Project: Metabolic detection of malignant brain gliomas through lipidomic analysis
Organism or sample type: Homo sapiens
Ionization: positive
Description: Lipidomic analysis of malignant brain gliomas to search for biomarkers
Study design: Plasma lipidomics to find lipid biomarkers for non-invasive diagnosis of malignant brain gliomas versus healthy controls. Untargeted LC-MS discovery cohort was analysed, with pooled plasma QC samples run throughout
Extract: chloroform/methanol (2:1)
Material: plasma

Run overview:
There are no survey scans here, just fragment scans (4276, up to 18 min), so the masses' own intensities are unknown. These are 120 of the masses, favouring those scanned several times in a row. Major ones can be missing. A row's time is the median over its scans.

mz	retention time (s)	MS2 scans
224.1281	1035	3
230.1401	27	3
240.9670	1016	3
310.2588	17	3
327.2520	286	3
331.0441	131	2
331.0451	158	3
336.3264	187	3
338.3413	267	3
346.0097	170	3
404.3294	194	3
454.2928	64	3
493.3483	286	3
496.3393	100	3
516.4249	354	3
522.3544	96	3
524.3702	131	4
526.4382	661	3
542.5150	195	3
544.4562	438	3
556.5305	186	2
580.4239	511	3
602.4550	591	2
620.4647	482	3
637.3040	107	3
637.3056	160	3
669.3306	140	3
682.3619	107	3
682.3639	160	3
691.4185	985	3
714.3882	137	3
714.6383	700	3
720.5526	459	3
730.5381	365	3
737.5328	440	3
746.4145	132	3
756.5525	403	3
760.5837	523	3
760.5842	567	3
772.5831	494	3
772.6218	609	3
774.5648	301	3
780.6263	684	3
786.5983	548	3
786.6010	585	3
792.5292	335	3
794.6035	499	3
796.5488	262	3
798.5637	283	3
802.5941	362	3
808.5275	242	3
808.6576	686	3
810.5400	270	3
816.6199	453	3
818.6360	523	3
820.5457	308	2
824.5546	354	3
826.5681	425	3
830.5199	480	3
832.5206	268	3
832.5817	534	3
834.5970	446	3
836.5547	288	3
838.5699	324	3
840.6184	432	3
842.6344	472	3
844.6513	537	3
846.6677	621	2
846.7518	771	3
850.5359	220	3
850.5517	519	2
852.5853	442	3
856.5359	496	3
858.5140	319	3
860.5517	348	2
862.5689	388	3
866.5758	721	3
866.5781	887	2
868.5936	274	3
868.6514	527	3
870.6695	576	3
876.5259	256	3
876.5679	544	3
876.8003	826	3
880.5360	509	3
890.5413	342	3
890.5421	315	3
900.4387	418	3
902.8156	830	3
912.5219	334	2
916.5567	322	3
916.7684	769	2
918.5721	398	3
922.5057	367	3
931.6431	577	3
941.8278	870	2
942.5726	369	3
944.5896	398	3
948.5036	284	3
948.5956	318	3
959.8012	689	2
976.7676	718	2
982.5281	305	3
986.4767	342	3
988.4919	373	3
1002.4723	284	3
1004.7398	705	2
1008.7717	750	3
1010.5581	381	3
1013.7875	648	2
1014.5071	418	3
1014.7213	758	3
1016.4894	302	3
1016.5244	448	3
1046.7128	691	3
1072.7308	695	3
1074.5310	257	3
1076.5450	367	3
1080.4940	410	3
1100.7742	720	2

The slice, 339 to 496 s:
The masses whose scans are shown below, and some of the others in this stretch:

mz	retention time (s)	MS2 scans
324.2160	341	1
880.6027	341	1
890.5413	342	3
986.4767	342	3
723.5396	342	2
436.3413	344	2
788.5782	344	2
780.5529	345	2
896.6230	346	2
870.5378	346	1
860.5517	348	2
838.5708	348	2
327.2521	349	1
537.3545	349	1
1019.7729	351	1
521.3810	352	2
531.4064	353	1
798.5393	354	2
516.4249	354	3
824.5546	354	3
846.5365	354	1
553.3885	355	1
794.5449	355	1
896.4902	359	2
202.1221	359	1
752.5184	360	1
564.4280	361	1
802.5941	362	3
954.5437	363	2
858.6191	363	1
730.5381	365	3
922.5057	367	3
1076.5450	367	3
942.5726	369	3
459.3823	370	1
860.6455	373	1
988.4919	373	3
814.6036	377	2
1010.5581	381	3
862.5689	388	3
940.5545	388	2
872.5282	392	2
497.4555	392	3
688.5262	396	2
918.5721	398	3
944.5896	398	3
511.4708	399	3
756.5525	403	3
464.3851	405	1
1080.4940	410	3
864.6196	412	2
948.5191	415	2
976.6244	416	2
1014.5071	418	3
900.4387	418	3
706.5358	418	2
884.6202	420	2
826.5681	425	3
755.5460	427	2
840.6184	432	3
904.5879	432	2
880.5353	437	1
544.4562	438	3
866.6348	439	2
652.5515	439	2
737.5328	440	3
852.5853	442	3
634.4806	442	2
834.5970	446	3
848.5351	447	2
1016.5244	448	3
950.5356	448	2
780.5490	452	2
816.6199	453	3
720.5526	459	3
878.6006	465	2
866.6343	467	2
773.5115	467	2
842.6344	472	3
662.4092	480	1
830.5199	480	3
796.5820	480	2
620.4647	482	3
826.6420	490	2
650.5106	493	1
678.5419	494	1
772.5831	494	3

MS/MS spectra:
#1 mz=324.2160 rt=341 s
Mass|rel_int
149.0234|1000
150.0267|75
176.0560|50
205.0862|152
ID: [M+NH4]+ of C18H26O4; a weak lead is 2-O-(3-methylbutyl) 1-O-pentyl benzene-1,2-dicarboxylate, CCCCCOC(=O)c1ccccc1C(=O)OCCC(C)C or something close to it. Confidence 0.51. Class: Benzene and substituted derivatives.
Peak formulas, by exact mass: 149.0234: C8H5O3+

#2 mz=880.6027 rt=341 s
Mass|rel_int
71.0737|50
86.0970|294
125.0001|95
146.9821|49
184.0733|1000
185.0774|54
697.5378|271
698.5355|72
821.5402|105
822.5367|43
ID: Ion formula probably C49H87NO10P+. Confidence 0.63.
Peak formulas, by exact mass: 821.5402: C46H78O10P+ (loss of C3H9N); 125.0001: C2H6O4P+; 86.0970: C5H12N+

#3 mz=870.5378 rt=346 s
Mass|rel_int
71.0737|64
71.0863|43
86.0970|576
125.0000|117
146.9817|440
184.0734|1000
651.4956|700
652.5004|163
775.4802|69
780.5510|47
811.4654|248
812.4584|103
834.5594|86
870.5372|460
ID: Neutral losses: C3H9N to 811.4654. Fragments with one fitting formula: 86.0970 C5H12N+. No formula scored well. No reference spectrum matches.

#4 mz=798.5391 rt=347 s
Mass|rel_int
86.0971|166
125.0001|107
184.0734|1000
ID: Probably PC 34:1, C42H82NO8P, as [M+K]+. Another ion of the same compound would help confirm this. Confidence 0.78.
Peak formulas, by exact mass: 86.0971: C5H12N+

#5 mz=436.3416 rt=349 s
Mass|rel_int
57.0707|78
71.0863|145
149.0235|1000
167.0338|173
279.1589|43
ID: Ion C26H46NO4+, likely [M+NH4]+ of C26H42O4; structure open. Confidence 0.93.
Peak formulas, by exact mass: 279.1589: C16H23O4+; 167.0338: C8H7O4+; 149.0235: C8H5O3+; 71.0863: C5H11+; 57.0707: C4H9+
Ranked candidates for C26H42O4 [M+NH4]+: Dinonyl phthalate, CCCCCCCCCOC(=O)c1ccccc1C(=O)OCCCCCCCCC (0.11); Octyl decyl phthalate, CCCCCCCCCCOC(=O)c1ccccc1C(=O)OCCCCCCCC (0.05); 1-O-heptyl 2-O-undecyl benzene-1,2-dicarboxylate, CCCCCCCCCCCOC(=O)c1ccccc1C(=O)OCCCCCCC (0.04); bis(2-ethylheptyl) benzene-1,2-dicarboxylate, CCCCCC(CC)COC(=O)c1ccccc1C(=O)OCC(CC)CCCCC (0.03); something else (0.77)

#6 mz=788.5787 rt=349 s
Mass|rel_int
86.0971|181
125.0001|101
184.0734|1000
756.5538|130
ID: Ion formula probably C43H83NO9P+.
Peak formulas, by exact mass: 756.5538: C42H79NO8P+ (loss of CH4O); 125.0001: C2H6O4P+; 86.0971: C5H12N+

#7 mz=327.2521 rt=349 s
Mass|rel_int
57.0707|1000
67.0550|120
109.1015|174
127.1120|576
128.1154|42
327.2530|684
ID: Ion formula probably C19H35O4+.
Peak formulas, by exact mass: 327.2530: precursor; 127.1120: C8H15O+; 109.1015: C8H13+; 67.0550: C5H7+; 57.0707: C4H9+

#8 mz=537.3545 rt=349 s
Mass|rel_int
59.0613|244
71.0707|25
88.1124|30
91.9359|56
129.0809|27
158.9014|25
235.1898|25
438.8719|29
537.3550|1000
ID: Ion formula probably C29H54KO6+. Another ion of the same compound would help confirm this.

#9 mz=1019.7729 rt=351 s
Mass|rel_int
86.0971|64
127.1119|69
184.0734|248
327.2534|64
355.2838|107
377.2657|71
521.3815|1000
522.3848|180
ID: The ion is C58H108NaO12+. Some main peaks are unassigned, so the spectrum may be mixed.

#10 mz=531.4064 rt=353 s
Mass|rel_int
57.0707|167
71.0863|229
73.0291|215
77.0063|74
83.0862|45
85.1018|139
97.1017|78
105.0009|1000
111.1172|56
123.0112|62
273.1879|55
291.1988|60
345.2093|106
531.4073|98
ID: Level 3: C30H58O5S | [M+H]+ | CCCCCCCCCCCCOC(=O)CCSCCC(=O)OCCCCCCC(O)CCCCC or isomer Chain, branch and double-bond positions are not determined.
Peak formulas, by exact mass: 531.4073: precursor; 345.2093: C18H33O4S+; 291.1988: C15H31O3S+; 273.1879: C15H29O2S+; 123.0112: C3H7O3S+; 111.1172: C8H15+; 105.0009: C3H5O2S+; 97.1017: C7H13+; 85.1018: C6H13+; 83.0862: C6H11+; 77.0063: C2H5OS+; 73.0291: C3H5O2+; 71.0863: C5H11+

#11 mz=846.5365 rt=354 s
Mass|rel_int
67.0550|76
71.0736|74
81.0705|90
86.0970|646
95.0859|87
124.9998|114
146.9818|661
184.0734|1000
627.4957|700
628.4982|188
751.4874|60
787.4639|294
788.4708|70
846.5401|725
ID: Neutral losses: C3H9N to 787.4639. Fragments with one fitting formula: 95.0859 C7H11+, 86.0970 C5H12N+, 81.0705 C6H9+, 67.0550 C5H7+. No formula scored well. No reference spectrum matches.

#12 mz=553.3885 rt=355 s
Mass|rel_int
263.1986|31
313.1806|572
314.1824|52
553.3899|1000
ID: Appears at about the same time as scan 10, and the two masses fit one molecule, C30H58O5S, as [M+H]+ there and [M+Na]+ here. So this ion is probably C30H58NaO5S+.
Peak formulas, by exact mass: 553.3899: precursor; 313.1806: C15H30NaO3S+; 263.1986: C15H28NaO2+
Ranked candidates for C30H58O5S [M+Na]+: Didodecyl 3,3'-sulphinylbispropionate, CCCCCCCCCCCCOC(=O)CC[S+]([O-])CCC(=O)OCCCCCCCCCCCC (0.37); something else (0.63)

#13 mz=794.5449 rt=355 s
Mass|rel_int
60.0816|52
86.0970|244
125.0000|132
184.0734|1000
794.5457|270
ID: Fragments with one fitting formula: 86.0970 C5H12N+, 60.0816 C3H10N+. No formula scored well. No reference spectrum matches.

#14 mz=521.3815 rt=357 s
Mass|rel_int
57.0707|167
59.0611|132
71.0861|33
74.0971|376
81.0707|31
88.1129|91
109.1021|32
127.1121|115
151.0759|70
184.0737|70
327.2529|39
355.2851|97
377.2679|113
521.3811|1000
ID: The ion is C29H54NaO6+. Confidence 0.99. Class: Glycerolipids.
Peak formulas, by exact mass: 521.3811: precursor; 377.2679: C21H38NaO4+; 151.0759: C9H11O2+; 127.1121: C8H15O+; 109.1021: C8H13+; 81.0707: C6H9+; 71.0861: C5H11+; 57.0707: C4H9+

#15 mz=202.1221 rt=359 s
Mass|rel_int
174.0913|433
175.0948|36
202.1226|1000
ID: Tentatively 6-ethoxy-2,4-dimethylquinoline, CCOc1ccc2nc(C)cc(C)c2c1 (C13H15NO, [M+H]+). Confidence 0.67. Class: Quinolines and derivatives.
Peak formulas, by exact mass: 202.1226: precursor; 174.0913: C11H12NO+ (loss of C2H4)
Ranked candidates for C13H15NO [M+H]+: 6-ethoxy-2,4-dimethylquinoline, CCOc1ccc2nc(C)cc(C)c2c1 (0.67); something else (0.33)

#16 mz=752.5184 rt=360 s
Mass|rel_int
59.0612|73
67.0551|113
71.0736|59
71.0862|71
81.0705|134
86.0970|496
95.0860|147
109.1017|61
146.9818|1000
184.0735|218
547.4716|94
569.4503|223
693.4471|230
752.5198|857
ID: A weak lead: PC 32:2, C40H76NO8P, [M+Na]+. Confidence 0.65.
Peak formulas, by exact mass: 752.5198: precursor; 693.4471: C37H67NaO8P+ (loss of C3H9N); 146.9818: C2H5NaO4P+; 109.1017: C8H13+; 95.0860: C7H11+; 86.0970: C5H12N+; 81.0705: C6H9+; 71.0862: C5H11+; 67.0551: C5H7+

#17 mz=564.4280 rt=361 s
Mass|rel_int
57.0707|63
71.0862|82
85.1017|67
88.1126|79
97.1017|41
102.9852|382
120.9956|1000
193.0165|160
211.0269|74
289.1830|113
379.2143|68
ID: [M+NH4]+ of C30H58O6S; a weak lead is Propanoic acid, 3,3'-sulfonylbis-, didodecyl ester, CCCCCCCCCCCCOC(=O)CCS(=O)(=O)CCC(=O)OCCCCCCCCCCCC or something close to it. Confidence 0.51. Class: Carboxylic acids and derivatives.
Peak formulas, by exact mass: 379.2143: C18H35O6S+; 289.1830: C15H29O3S+; 193.0165: C6H9O5S+; 120.9956: C3H5O3S+; 102.9852: C3H3O2S+; 97.1017: C7H13+; 85.1017: C6H13+; 71.0862: C5H11+; 57.0707: C4H9+

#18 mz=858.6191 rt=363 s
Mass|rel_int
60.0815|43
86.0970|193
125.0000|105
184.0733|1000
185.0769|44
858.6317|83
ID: Ion formula probably C47H89NO10P+. Confidence 0.50.
Peak formulas, by exact mass: 858.6317: precursor; 125.0000: C2H6O4P+; 86.0970: C5H12N+; 60.0815: C3H10N+

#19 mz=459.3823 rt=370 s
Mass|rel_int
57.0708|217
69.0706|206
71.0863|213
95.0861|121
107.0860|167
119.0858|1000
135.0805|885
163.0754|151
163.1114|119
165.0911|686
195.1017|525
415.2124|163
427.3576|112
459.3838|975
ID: The ion is C30H51O3+. Confidence 0.93. Class: Prenol lipids.
Peak formulas, by exact mass: 459.3838: precursor; 427.3576: C29H47O2+ (loss of CH4O); 195.1017: C11H15O3+; 165.0911: C10H13O2+; 163.1114: C11H15O+; 163.0754: C10H11O2+; 135.0805: C9H11O+; 119.0858: C9H11+; 107.0860: C8H11+; 95.0861: C7H11+; 71.0863: C5H11+; 69.0706: C5H9+; 57.0708: C4H9+

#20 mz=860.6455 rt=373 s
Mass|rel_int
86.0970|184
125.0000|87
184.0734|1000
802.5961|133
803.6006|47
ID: Ion formula probably C51H91NO7P+.
Peak formulas, by exact mass: 125.0000: C2H6O4P+; 86.0970: C5H12N+

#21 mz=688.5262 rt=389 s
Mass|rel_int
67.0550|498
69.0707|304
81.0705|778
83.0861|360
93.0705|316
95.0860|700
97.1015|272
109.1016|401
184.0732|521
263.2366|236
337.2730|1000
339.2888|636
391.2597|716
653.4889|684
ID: ether phosphatidylcholine; PC O-30:2; C38H74NO7P; [M+H]+.
Peak formulas, by exact mass: 653.4889: C38H70O6P+ (loss of H2O + NH3); 391.2597: C20H40O5P+; 339.2888: C21H39O3+; 337.2730: C21H37O3+; 263.2366: C18H31O+; 109.1016: C8H13+; 97.1015: C7H13+; 95.0860: C7H11+; 93.0705: C7H9+; 83.0861: C6H11+; 81.0705: C6H9+; 69.0707: C5H9+; 67.0550: C5H7+

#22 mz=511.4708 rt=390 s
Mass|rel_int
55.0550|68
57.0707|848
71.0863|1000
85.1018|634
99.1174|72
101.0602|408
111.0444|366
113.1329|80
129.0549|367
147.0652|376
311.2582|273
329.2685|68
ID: The ion is C32H63O4+. Confidence 0.99.
Peak formulas, by exact mass: 329.2685: C19H37O4+; 311.2582: C19H35O3+; 147.0652: C6H11O4+; 129.0549: C6H9O3+; 113.1329: C8H17+; 111.0444: C6H7O2+; 101.0602: C5H9O2+; 99.1174: C7H15+; 85.1018: C6H13+; 71.0863: C5H11+; 57.0707: C4H9+; 55.0550: C4H7+

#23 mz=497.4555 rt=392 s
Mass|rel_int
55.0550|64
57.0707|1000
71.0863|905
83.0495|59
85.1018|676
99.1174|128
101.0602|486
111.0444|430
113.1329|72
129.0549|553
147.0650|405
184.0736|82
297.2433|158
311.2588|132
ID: The ion is C31H61O4+. Confidence 0.99. Class: Fatty Acyls.
Peak formulas, by exact mass: 311.2588: C19H35O3+; 297.2433: C18H33O3+; 147.0650: C6H11O4+; 129.0549: C6H9O3+; 113.1329: C8H17+; 111.0444: C6H7O2+; 101.0602: C5H9O2+; 99.1174: C7H15+; 85.1018: C6H13+; 83.0495: C5H7O+; 71.0863: C5H11+; 57.0707: C4H9+; 55.0550: C4H7+

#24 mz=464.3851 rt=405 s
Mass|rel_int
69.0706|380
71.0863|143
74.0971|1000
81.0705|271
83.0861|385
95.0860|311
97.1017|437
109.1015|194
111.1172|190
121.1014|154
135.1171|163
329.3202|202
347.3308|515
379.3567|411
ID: Fragments with one fitting formula: 135.1171 C10H15+, 121.1014 C9H13+, 111.1172 C8H15+, 109.1015 C8H13+, 97.1017 C7H13+, 95.0860 C7H11+, 83.0861 C6H11+, 81.0705 C6H9+, 74.0971 C4H12N+, 71.0863 C5H11+, 69.0706 C5H9+. Ranked ion formulas (unconfirmed): C27H50N3O3+ 0.24; C32H50NO+ 0.19. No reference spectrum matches.

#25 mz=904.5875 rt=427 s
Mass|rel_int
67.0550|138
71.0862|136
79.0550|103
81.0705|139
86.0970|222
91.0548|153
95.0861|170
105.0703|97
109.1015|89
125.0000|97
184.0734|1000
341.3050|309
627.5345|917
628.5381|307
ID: Ion formula probably C47H87NO13P+. Another ion of the same compound would help confirm this. Confidence 0.86.
Peak formulas, by exact mass: 627.5345: C41H71O4+; 341.3050: C21H41O3+; 125.0000: C2H6O4P+; 109.1015: C8H13+; 105.0703: C8H9+; 95.0861: C7H11+; 91.0548: C7H7+; 81.0705: C6H9+; 79.0550: C6H7+; 71.0862: C5H11+; 67.0550: C5H7+

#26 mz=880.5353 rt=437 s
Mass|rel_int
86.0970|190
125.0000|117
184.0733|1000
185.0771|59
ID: Ion formula probably C45H80NNaO12P+. Another ion of the same compound would help confirm this. Confidence 0.54.
Peak formulas, by exact mass: 86.0970: C5H12N+

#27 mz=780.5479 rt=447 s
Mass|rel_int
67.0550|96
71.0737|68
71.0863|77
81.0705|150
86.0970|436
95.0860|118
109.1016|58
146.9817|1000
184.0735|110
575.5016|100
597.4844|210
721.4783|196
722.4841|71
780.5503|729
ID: Ion C42H80NNaO8P+, likely [M+Na]+ of C42H80NO8P; structure open. Confidence 0.89. Class: Glycerophospholipids.
Peak formulas, by exact mass: 780.5503: precursor; 721.4783: C39H71NaO8P+ (loss of C3H9N); 146.9817: C2H5NaO4P+; 109.1016: C8H13+; 95.0860: C7H11+; 86.0970: C5H12N+; 81.0705: C6H9+; 71.0863: C5H11+; 67.0550: C5H7+

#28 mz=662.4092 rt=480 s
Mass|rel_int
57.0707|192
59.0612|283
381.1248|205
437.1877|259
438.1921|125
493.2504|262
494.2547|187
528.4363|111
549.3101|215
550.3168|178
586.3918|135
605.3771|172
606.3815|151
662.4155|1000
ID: Fragments with one fitting formula: 59.0612 C2H7N2+, 57.0707 C4H9+. No formula scored well. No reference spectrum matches.

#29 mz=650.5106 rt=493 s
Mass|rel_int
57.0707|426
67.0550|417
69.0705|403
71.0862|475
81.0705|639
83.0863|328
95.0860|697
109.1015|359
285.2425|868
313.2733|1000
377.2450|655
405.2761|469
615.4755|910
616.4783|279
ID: Neutral losses: H2O + NH3 to 615.4755. Ranked ion formulas (unconfirmed): C35H73NO7P+ 0.59. Top candidate: [M+H]+ of C35H72NO7P. Assuming C35H73NO7P+: fragment formulas: 615.4755 C35H68O6P+, 405.2761 C21H42O5P+, 377.2450 C19H38O5P+, 313.2733 C19H37O3+, 285.2425 C17H33O3+, 109.1015 C8H13+, 95.0860 C7H11+, 83.0863 C6H11+, 81.0705 C6H9+, 71.0862 C5H11+, 69.0705 C5H9+, 67.0550 C5H7+, 57.0707 C4H9+. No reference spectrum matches.

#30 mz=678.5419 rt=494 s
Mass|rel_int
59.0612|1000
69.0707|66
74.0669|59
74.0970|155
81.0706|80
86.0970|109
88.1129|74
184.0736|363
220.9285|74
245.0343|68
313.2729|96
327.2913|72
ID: Fragments with one fitting formula: 88.1129 C5H14N+, 86.0970 C5H12N+, 81.0706 C6H9+, 74.0970 C4H12N+, 69.0707 C5H9+, 59.0612 C2H7N2+. No formula scored well. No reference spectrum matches.

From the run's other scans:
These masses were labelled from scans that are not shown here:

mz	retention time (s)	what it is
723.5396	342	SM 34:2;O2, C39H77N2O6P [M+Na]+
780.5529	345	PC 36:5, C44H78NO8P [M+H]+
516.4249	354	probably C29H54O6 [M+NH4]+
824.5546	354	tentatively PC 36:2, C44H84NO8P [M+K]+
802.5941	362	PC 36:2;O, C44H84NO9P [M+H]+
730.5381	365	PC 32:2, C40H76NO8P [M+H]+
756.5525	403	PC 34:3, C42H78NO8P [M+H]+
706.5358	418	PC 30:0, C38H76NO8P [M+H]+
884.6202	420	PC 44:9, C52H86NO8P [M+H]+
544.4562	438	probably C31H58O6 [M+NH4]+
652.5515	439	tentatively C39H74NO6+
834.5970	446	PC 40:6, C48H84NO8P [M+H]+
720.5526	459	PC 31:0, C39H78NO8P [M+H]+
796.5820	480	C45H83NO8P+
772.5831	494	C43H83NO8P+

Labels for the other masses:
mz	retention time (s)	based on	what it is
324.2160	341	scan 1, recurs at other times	tentatively 2-O-(3-methylbutyl) 1-O-pentyl benzene-1,2-dicarboxylate or an isomer, C18H26O4 [M+NH4]+, usually a lab contaminant (perhaps background, or a peak's tail)
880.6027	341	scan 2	tentatively C49H87NO10P+
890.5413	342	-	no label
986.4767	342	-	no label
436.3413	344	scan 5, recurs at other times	probably C26H42O4 [M+NH4]+ (perhaps background, or a peak's tail)
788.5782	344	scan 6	tentatively C43H83NO9P+
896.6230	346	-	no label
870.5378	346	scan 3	no label
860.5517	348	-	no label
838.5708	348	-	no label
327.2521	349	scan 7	tentatively C19H35O4+
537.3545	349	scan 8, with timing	probably [M+K]+ of the molecule that gives 516.4249 (C29H54O6)
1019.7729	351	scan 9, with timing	probably [2M+Na]+ of the molecule that gives 516.4249 (C29H54O6)
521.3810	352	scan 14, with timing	probably [M+Na]+ of the molecule that gives 516.4249 (C29H54O6)
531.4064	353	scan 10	tentatively CCCCCCCCCCCCOC(=O)CCSCCC(=O)OCCCCCCC(O)CCCCC or an isomer, C30H58O5S [M+H]+, usually a lab contaminant
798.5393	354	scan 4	likely PC 34:1, C42H82NO8P [M+K]+
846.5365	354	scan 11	no label
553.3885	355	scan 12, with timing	probably [M+Na]+ of the molecule that gives 531.4064 (tentatively CCCCCCCCCCCCOC(=O)CCSCCC(=O)OCCCCCCC(O)CCCCC or an isomer), usually a lab contaminant
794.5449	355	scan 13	no label
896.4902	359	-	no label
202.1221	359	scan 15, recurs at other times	tentatively 6-ethoxy-2,4-dimethylquinoline, C13H15NO [M+H]+ (perhaps background, or a peak's tail)
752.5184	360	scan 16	tentatively PC 32:2, C40H76NO8P [M+Na]+
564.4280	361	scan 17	tentatively Propanoic acid, 3,3'-sulfonylbis-, didodecyl ester or an isomer, C30H58O6S [M+NH4]+, usually a lab contaminant
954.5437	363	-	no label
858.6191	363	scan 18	tentatively C47H89NO10P+
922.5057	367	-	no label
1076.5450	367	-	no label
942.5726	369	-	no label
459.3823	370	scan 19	C30H51O3+
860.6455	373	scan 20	tentatively C51H91NO7P+
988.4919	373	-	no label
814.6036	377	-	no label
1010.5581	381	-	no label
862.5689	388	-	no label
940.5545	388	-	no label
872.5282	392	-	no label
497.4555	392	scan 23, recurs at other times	C31H61O4+ (perhaps background, or a peak's tail)
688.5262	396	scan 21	PC O-30:2, C38H74NO7P [M+H]+
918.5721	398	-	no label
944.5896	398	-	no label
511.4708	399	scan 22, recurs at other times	C32H63O4+ (perhaps background, or a peak's tail)
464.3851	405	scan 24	no label
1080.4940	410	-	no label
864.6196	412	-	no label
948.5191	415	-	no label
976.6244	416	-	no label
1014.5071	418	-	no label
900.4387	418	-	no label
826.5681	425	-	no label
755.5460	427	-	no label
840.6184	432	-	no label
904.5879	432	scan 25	tentatively C47H87NO13P+
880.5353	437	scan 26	tentatively C45H80NNaO12P+
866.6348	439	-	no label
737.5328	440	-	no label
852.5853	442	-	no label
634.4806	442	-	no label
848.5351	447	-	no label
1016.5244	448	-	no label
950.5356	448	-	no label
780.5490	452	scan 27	probably C42H80NO8P [M+Na]+
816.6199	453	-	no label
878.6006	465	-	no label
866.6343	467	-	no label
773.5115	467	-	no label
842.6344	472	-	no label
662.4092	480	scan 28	no label
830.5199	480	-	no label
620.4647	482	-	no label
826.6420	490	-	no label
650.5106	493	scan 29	no label
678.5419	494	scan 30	no label

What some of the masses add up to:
- At 353 s, 2 masses probably come from one molecule, tentatively CCCCCCCCCCCCOC(=O)CCSCCC(=O)OCCCCCCC(O)CCCCC or an isomer (C30H58O5S), usually a lab contaminant: 531.4064 [M+H]+ and 553.3885 [M+Na]+.
- At 354 s, 4 masses probably come from one molecule, C29H54O6: 516.4249 [M+NH4]+, 521.3810 [M+Na]+, 537.3545 [M+K]+ and 1019.7729 [2M+Na]+.